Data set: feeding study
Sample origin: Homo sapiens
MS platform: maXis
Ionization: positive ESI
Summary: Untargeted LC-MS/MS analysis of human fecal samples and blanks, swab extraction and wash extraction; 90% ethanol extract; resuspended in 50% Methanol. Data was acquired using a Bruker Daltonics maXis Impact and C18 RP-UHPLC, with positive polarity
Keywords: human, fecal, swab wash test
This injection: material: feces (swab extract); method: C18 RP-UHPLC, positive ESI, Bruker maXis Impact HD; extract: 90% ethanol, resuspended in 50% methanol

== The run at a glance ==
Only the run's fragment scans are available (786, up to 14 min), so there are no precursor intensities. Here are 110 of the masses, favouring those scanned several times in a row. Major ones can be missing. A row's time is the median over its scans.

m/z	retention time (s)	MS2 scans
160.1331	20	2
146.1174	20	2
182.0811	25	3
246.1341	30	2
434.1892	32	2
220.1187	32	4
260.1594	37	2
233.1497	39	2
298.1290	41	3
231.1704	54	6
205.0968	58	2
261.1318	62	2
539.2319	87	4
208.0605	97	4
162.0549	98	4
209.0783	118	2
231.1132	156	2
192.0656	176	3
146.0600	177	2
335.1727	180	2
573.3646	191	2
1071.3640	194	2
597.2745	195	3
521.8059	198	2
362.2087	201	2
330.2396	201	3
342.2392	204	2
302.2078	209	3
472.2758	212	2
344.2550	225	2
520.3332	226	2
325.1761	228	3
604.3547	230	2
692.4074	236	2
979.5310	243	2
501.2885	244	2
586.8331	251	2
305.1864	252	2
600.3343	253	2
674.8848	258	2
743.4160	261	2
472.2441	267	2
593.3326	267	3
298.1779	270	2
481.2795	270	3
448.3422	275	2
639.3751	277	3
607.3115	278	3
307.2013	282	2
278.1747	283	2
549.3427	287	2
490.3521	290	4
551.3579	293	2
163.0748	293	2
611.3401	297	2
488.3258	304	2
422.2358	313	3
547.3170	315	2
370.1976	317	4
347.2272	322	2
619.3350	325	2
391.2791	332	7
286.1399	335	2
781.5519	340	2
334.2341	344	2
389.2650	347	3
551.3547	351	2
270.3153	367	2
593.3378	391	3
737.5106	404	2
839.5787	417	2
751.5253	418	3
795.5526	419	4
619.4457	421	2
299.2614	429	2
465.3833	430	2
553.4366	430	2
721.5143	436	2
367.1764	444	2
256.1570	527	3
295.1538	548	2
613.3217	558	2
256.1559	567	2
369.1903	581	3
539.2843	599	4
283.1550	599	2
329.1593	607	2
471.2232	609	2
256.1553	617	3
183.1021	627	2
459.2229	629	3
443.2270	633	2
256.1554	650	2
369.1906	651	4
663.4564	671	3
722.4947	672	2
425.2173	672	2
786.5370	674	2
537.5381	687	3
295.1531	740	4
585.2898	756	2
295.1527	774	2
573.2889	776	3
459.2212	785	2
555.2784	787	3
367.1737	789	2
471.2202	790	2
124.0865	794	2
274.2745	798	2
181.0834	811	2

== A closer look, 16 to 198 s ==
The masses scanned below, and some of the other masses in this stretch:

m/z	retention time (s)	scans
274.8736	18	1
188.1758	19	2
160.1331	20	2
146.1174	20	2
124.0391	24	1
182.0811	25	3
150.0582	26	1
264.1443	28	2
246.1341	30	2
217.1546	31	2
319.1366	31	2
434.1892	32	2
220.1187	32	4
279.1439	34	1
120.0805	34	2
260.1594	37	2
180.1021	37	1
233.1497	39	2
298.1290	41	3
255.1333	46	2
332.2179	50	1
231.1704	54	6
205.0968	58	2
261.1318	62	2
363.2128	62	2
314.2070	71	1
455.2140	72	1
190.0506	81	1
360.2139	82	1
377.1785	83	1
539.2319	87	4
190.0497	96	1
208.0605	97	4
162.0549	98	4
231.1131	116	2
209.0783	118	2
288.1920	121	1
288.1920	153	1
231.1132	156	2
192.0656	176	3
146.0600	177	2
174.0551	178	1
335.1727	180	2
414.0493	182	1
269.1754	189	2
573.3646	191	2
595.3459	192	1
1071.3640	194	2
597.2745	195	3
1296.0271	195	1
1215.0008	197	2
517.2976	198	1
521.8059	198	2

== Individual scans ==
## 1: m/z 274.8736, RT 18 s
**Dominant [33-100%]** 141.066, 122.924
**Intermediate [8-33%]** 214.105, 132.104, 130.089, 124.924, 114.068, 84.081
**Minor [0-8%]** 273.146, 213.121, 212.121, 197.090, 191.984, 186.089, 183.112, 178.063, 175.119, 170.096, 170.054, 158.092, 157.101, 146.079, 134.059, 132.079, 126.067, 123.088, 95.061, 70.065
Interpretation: Small ions: 70.065 C4H8N+. No confident formula. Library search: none.

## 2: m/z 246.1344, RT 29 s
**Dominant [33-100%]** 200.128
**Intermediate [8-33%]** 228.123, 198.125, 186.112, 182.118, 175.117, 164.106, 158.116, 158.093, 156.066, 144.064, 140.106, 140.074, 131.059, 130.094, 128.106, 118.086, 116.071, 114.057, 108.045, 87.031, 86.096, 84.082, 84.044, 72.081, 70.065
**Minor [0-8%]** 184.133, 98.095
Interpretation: Best ion formula, uncertain: C11H20NO5+. Estimated probability 0.89.
Assigned peaks:
70.065 C4H8N+
72.081 C4H10N+
84.044 C4H6NO+
84.082 C5H10N+
86.096 C5H12N+
98.095 C6H12N+
108.045 C6H6NO+
116.071 C5H10NO2+
118.086 C5H12NO2+
128.106 C7H14NO+
140.106 C8H14NO+
144.064 C6H10NO3+
156.066 C7H10NO3+ loss of C4H10O2
158.116 C8H16NO2+ loss of C3H4O3
164.106 C10H14NO+
182.118 C10H16NO2+ loss of CH2O2 + H2O
184.133 C10H18NO2+ loss of CH2O3
186.112 C9H16NO3+ loss of C2H4O2
200.128 C10H18NO3+ loss of CH2O2
228.123 C11H18NO4+ loss of H2O

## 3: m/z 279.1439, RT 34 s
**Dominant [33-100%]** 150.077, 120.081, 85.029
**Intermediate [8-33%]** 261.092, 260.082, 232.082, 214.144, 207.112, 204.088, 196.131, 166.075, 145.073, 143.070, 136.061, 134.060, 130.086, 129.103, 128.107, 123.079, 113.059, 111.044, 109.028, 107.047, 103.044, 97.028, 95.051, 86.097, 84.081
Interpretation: Small ions: 120.081 C8H10N+, 86.097 C5H12N+, 85.029 C4H5O2+, 84.081 C5H10N+. Often a marker: 120.081 (phenylalanine immonium), 86.097 (leucine or isoleucine immonium); isomers are possible. No confident formula. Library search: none.

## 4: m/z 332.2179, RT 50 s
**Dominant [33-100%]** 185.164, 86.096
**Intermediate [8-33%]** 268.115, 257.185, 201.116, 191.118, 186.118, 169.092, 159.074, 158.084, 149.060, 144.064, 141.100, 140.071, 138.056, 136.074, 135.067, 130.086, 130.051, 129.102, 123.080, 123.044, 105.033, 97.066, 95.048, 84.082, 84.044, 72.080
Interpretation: Small ions: 86.096 C5H12N+, 72.080 C4H10N+. Often a marker: 86.096 (leucine or isoleucine immonium); isomers are possible. Formula candidates: C15H30N3O5+, score 0.11. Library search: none.

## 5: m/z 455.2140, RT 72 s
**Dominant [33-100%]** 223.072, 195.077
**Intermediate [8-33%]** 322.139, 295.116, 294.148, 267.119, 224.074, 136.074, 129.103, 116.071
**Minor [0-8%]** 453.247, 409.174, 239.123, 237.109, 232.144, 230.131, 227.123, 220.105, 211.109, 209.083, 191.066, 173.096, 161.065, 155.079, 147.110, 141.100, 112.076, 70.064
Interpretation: Small ions: 116.071 C5H10NO2+, 70.064 C4H8N+. No confident formula. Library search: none.

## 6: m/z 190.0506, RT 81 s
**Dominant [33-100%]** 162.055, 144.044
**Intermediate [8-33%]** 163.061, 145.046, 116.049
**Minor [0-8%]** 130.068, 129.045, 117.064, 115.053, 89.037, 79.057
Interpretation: Likely Kynurenic acid, O=C(O)c1cc(=O)c2ccccc2[nH]1 (C10H7NO3, [M+H]+). Estimated probability 0.78.
Assigned peaks:
89.037 C7H5+
115.053 C9H7+ loss of CHNO3
116.049 C8H6N+ loss of C2H2O3
144.044 C9H6NO+ loss of CH2O2
162.055 C9H8NO2+ loss of CO
Candidates for C10H7NO3 [M+H]+, with the chance of each:
Kynurenic acid, O=C(O)c1cc(=O)c2ccccc2[nH]1 (78%)
8-hydroxy-2-quinolinecarboxylic acid, O=C(O)c1ccc2cccc(O)c2n1 (5%)
something else (17%)

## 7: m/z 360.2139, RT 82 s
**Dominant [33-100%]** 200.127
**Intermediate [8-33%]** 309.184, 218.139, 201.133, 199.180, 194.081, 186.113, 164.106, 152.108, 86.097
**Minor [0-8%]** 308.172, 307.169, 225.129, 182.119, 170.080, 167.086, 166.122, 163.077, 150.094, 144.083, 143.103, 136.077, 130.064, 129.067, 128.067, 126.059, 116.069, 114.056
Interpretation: Best ion formula, uncertain: C16H30N3O6+. The call may need more than this one scan. Estimated probability 0.70.
Assigned peaks:
86.097 C5H12N+
114.056 C5H8NO2+
130.064 C9H8N+
163.077 C10H11O2+
164.106 C10H14NO+
166.122 C10H16NO+
167.086 C13H11+
170.080 C8H12NO3+
182.119 C10H16NO2+
186.113 C9H16NO3+
194.081 C10H12NO3+
199.180 C11H23N2O+
200.127 C10H18NO3+
218.139 C10H20NO4+

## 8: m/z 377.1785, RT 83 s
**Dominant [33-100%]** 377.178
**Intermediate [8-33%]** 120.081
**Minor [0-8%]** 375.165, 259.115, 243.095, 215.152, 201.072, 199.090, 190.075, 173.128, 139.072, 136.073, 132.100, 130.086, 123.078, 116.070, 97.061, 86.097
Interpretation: Small ions: 120.081 C8H10N+, 116.070 C5H10NO2+, 86.097 C5H12N+. Often a marker: 120.081 (phenylalanine immonium), 86.097 (leucine or isoleucine immonium); isomers are possible. No confident formula. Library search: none.

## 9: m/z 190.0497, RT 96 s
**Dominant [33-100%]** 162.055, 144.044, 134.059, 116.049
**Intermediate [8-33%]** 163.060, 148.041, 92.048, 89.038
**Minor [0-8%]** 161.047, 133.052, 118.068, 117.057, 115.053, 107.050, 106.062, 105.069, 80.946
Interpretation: Ion formula C10H8NO3+; adduct and structure open. Estimated probability 1.00.
Assigned peaks:
89.038 C7H5+
92.048 C6H6N+ loss of C4H2O3
107.050 C7H7O+ loss of C3HNO2
115.053 C9H7+ loss of CHNO3
116.049 C8H6N+ loss of C2H2O3
134.059 C8H8NO+ loss of C2O2
144.044 C9H6NO+ loss of CH2O2
162.055 C9H8NO2+ loss of CO

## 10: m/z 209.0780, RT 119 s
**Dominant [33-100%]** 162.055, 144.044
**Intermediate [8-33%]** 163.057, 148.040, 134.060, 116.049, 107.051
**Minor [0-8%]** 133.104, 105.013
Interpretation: No confident formula. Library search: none.

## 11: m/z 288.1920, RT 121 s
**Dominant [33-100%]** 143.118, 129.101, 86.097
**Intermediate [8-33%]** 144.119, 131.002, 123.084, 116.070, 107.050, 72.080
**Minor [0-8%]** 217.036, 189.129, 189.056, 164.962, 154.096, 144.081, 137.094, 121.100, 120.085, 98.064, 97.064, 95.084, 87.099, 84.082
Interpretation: C13H26N3O4+; most likely C13H25N3O4 as [M+H]+. No structure assigned. Estimated probability 0.93.
Assigned peaks:
72.080 C4H10N+
84.082 C5H10N+
86.097 C5H12N+
95.084 C7H11+
97.064 C6H9O+
107.050 C7H7O+
116.070 C5H10NO2+
121.100 C9H13+
129.101 C6H13N2O+
143.118 C7H15N2O+
144.081 C10H10N+
154.096 C7H12N3O+
Candidates for C13H25N3O4 [M+H]+, with the chance of each:
Gly-Ile-Val, CCC(C)C(NC(=O)CN)C(=O)NC(C(=O)O)C(C)C (8%)
Gly-Leu-Val, CC(C)CC(NC(=O)CN)C(=O)NC(C(=O)O)C(C)C (5%)
Leu-Gly-Val, CC(C)CC(N)C(=O)NCC(=O)NC(C(=O)O)C(C)C (4%)
something else (83%)

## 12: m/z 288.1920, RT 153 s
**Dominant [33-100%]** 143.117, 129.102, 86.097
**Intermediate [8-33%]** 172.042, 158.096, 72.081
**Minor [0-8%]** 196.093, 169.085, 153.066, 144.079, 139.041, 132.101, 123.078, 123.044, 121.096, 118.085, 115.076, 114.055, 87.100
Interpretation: C13H26N3O4+; most likely C13H25N3O4 as [M+H]+. No structure assigned. Estimated probability 0.93.
Assigned peaks:
72.081 C4H10N+
86.097 C5H12N+
114.055 C5H8NO2+
115.076 C6H11O2+
118.085 C5H12NO2+
121.096 C4H13N2O2+
129.102 C6H13N2O+
132.101 C6H14NO2+
143.117 C7H15N2O+
144.079 C10H10N+
153.066 C7H9N2O2+
158.096 C11H12N+
169.085 C9H13O3+
Candidates for C13H25N3O4 [M+H]+, with the chance of each:
Gly-Ile-Val, CCC(C)C(NC(=O)CN)C(=O)NC(C(=O)O)C(C)C (7%)
Gly-Val-Ile, CCC(C)C(NC(=O)C(NC(=O)CN)C(C)C)C(=O)O (6%)
something else (87%)

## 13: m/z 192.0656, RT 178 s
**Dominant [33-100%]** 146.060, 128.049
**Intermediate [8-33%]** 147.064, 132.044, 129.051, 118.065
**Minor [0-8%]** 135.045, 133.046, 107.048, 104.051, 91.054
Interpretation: [M+H]+, C10H9NO3, O=C(O)CC1C(O)=Nc2ccccc21, (2-oxo-2,3-dihydro-1H-indol-3-yl)acetic acid [level 2] The isomer 2-oxo-1,2,3,4-tetrahydroquinoline-4-carboxylic acid (O=C1CC(C(=O)O)c2ccccc2N1) fits about as well.
Assigned peaks:
91.054 C7H7+
104.051 C7H6N+ loss of C3H4O3
118.065 C8H8N+ loss of C2H2O3
128.049 C9H6N+ loss of CH2O2 + H2O
132.044 C8H6NO+ loss of C2H4O2
146.060 C9H8NO+ loss of CH2O2

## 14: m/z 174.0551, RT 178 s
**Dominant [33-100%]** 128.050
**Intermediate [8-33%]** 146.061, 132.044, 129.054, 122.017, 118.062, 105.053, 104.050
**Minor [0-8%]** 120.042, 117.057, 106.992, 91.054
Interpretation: Appears at about the same time as scan 13, and the two masses fit one molecule, C10H9NO3, as [M+H]+ there and [M+H-H2O]+ here. So this ion is probably C10H8NO2+.
Assigned peaks:
91.054 C7H7+ loss of C3HNO2
104.050 C7H6N+ loss of C3H2O2
128.050 C9H6N+ loss of CH2O2
132.044 C8H6NO+ loss of C2H2O
146.061 C9H8NO+ loss of CO

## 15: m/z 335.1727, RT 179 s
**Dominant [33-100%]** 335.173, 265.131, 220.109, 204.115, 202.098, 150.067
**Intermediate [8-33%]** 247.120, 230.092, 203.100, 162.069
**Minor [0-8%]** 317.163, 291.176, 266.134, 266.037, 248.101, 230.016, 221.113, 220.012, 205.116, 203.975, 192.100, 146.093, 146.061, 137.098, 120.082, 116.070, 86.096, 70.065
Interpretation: Small ions: 116.070 C5H10NO2+, 86.096 C5H12N+. Formula candidates: C16H23N4O4+, score 0.11. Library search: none.

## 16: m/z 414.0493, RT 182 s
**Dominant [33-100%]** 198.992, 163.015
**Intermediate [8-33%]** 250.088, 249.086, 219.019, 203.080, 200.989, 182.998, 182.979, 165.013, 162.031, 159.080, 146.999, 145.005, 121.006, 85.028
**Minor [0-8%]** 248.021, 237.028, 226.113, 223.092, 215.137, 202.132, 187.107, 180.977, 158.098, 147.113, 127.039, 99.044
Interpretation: [M+NH4]+ of C12H19Cl3O8: Sucralose, OCC1OC(OC2(CCl)OC(CCl)C(O)C2O)C(O)C(O)C1Cl, or an isomer much like it. Estimated probability 0.96.
Assigned peaks:
85.028 C4H5O2+
99.044 C5H7O2+
121.006 C4H6ClO2+
127.039 C6H7O3+
145.005 C6H6ClO2+
146.999 C9H4Cl+
158.098 C11H12N+
159.080 C11H11O+
162.031 C6H9ClNO2+
163.015 C6H8ClO3+
198.992 C6H9Cl2O3+
Candidates for C12H19Cl3O8 [M+NH4]+, with the chance of each:
Sucralose, OCC1OC(OC2(CCl)OC(CCl)C(O)C2O)C(O)C(O)C1Cl (48%)
OCC1OC(CCl)(OC2OC(CCl)C(Cl)C(O)C2O)C(O)C1O (11%)
OC1C(CCl)OC(OC2(CCl)OC(CCl)C(O)C2O)C(O)C1O (9%)
OCC1(OC2OC(CCl)C(Cl)C(O)C2O)OC(CCl)C(O)C1O (8%)
CC1OC(COCl)(OC2OC(CCl)C(Cl)C(O)C2O)C(O)C1O (5%)
something else (19%)

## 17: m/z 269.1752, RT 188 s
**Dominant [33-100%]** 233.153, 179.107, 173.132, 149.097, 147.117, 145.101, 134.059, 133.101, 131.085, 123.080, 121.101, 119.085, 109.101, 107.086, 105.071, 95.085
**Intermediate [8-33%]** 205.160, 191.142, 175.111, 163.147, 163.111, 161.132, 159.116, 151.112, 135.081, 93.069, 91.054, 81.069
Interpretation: Ion formula C15H25O4+; adduct and structure open. Estimated probability 1.00. Likely class: Prenol lipids.
Assigned peaks:
81.069 C6H9+
91.054 C7H7+
93.069 C7H9+
95.085 C7H11+
105.071 C8H9+
107.086 C8H11+
109.101 C8H13+
119.085 C9H11+
121.101 C9H13+
131.085 C10H11+
133.101 C10H13+
135.081 C9H11O+
145.101 C11H13+
147.117 C11H15+
149.097 C10H13O+
151.112 C10H15O+
159.116 C12H15+
161.132 C12H17+
163.111 C11H15O+
163.147 C12H19+
173.132 C13H17+
175.111 C12H15O+
179.107 C11H15O2+ loss of C4H10O2
191.142 C13H19O+ loss of C2H6O3
205.160 C14H21O+ loss of CH2O2 + H2O
233.153 C15H21O2+ loss of 2 H2O

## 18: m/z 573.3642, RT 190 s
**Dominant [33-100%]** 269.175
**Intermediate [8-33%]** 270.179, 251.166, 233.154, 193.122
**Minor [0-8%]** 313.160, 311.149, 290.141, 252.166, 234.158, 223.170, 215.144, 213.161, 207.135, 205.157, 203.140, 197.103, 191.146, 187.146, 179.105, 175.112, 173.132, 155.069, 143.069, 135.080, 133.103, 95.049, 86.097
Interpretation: Ion formula C30H53O10+; adduct and structure open. Estimated probability 0.95.
Assigned peaks:
173.132 C13H17+
193.122 C12H17O2+
215.144 C15H19O+
223.170 C14H23O2+
233.154 C15H21O2+
251.166 C15H23O3+
269.175 C15H25O4+

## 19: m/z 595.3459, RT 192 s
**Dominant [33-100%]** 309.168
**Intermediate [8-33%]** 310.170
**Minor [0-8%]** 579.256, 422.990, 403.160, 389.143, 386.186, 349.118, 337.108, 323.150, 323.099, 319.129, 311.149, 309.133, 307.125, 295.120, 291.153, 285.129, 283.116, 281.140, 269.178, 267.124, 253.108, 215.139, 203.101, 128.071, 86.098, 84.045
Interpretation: Ion formula C30H52NaO10+; adduct and structure open. Another ion of the same compound would help confirm this. Estimated probability 0.93.
Assigned peaks:
311.149 C16H23O6+

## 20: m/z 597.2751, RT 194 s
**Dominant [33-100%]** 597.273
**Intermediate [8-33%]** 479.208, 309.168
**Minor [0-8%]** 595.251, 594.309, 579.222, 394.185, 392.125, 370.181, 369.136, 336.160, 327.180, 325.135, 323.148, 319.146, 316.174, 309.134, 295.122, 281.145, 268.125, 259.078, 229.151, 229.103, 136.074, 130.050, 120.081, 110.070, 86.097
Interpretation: Small ions: 120.081 C8H10N+, 86.097 C5H12N+. Often a marker: 120.081 (phenylalanine immonium), 86.097 (leucine or isoleucine immonium); isomers are possible. No confident formula. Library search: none.

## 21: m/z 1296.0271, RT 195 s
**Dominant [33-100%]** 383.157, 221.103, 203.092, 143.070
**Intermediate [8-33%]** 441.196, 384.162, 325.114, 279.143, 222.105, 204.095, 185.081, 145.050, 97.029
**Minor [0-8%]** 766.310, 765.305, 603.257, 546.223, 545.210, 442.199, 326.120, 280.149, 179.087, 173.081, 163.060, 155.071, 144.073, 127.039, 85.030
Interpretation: Small ions: 97.029 C5H5O2+, 85.030 C4H5O2+. No confident formula. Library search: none.

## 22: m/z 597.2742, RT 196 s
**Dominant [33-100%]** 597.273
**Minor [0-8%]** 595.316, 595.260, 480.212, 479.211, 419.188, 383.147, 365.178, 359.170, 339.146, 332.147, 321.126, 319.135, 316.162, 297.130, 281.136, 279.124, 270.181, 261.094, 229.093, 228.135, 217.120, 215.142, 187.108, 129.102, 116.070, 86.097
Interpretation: Small ions: 116.070 C5H10NO2+, 86.097 C5H12N+. Often a marker: 86.097 (leucine or isoleucine immonium); isomers are possible. No confident formula. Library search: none.

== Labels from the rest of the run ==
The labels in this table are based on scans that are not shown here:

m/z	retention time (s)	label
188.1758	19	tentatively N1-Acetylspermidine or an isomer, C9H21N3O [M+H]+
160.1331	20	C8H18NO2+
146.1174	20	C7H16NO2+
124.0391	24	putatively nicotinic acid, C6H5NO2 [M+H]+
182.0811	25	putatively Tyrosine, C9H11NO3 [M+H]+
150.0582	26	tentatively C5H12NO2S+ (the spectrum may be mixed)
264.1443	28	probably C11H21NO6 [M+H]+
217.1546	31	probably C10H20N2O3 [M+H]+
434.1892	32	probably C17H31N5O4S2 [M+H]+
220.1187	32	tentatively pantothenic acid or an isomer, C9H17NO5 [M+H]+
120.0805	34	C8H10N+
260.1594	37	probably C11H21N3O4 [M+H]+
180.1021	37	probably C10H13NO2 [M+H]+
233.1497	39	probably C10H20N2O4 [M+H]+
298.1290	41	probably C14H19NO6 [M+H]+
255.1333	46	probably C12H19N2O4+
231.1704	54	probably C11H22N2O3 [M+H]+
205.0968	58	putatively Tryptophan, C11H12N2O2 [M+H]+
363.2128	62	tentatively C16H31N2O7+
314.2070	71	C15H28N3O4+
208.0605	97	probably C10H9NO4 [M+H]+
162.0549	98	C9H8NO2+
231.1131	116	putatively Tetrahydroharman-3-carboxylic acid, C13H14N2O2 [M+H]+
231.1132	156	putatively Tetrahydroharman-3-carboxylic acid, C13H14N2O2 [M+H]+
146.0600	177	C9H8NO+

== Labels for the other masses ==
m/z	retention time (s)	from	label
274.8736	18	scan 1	unknown
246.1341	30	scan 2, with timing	probably [M+H-H2O]+ of the molecule that gives 264.1443 (C11H21NO6)
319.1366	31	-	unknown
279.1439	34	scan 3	unknown
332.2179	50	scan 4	unknown
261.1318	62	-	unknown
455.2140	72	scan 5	unknown
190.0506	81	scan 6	likely Kynurenic acid, C10H7NO3 [M+H]+
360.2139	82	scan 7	tentatively C16H30N3O6+
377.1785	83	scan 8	unknown
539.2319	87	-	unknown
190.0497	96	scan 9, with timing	probably [M+H-H2O]+ of the molecule that gives 208.0605 (C10H9NO4)
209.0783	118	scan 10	unknown
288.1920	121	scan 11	probably C13H25N3O4 [M+H]+
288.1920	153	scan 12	probably C13H25N3O4 [M+H]+
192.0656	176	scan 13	putatively (2-oxo-2,3-dihydro-1H-indol-3-yl)acetic acid or an isomer, C10H9NO3 [M+H]+
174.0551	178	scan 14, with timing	probably [M+H-H2O]+ of the molecule that gives 192.0656 (putatively (2-oxo-2,3-dihydro-1H-indol-3-yl)acetic acid or an isomer)
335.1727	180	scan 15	unknown
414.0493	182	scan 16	Sucralose or an isomer, C12H19Cl3O8 [M+NH4]+
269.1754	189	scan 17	C15H25O4+
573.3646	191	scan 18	C30H53O10+
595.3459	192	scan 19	probably C30H52NaO10+
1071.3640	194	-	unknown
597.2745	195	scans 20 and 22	unknown
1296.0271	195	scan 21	unknown
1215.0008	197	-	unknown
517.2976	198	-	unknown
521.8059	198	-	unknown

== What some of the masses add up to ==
- At 28 s, 2 masses probably come from one molecule, C11H21NO6: 264.1443 [M+H]+ and 246.1341 [M+H-H2O]+.
- At 97 s, 2 masses probably come from one molecule, C10H9NO4: 208.0605 [M+H]+ and 190.0497 [M+H-H2O]+.
- At 176 s, 2 masses probably come from one molecule, putatively (2-oxo-2,3-dihydro-1H-indol-3-yl)acetic acid or an isomer (C10H9NO3): 192.0656 [M+H]+ and 174.0551 [M+H-H2O]+.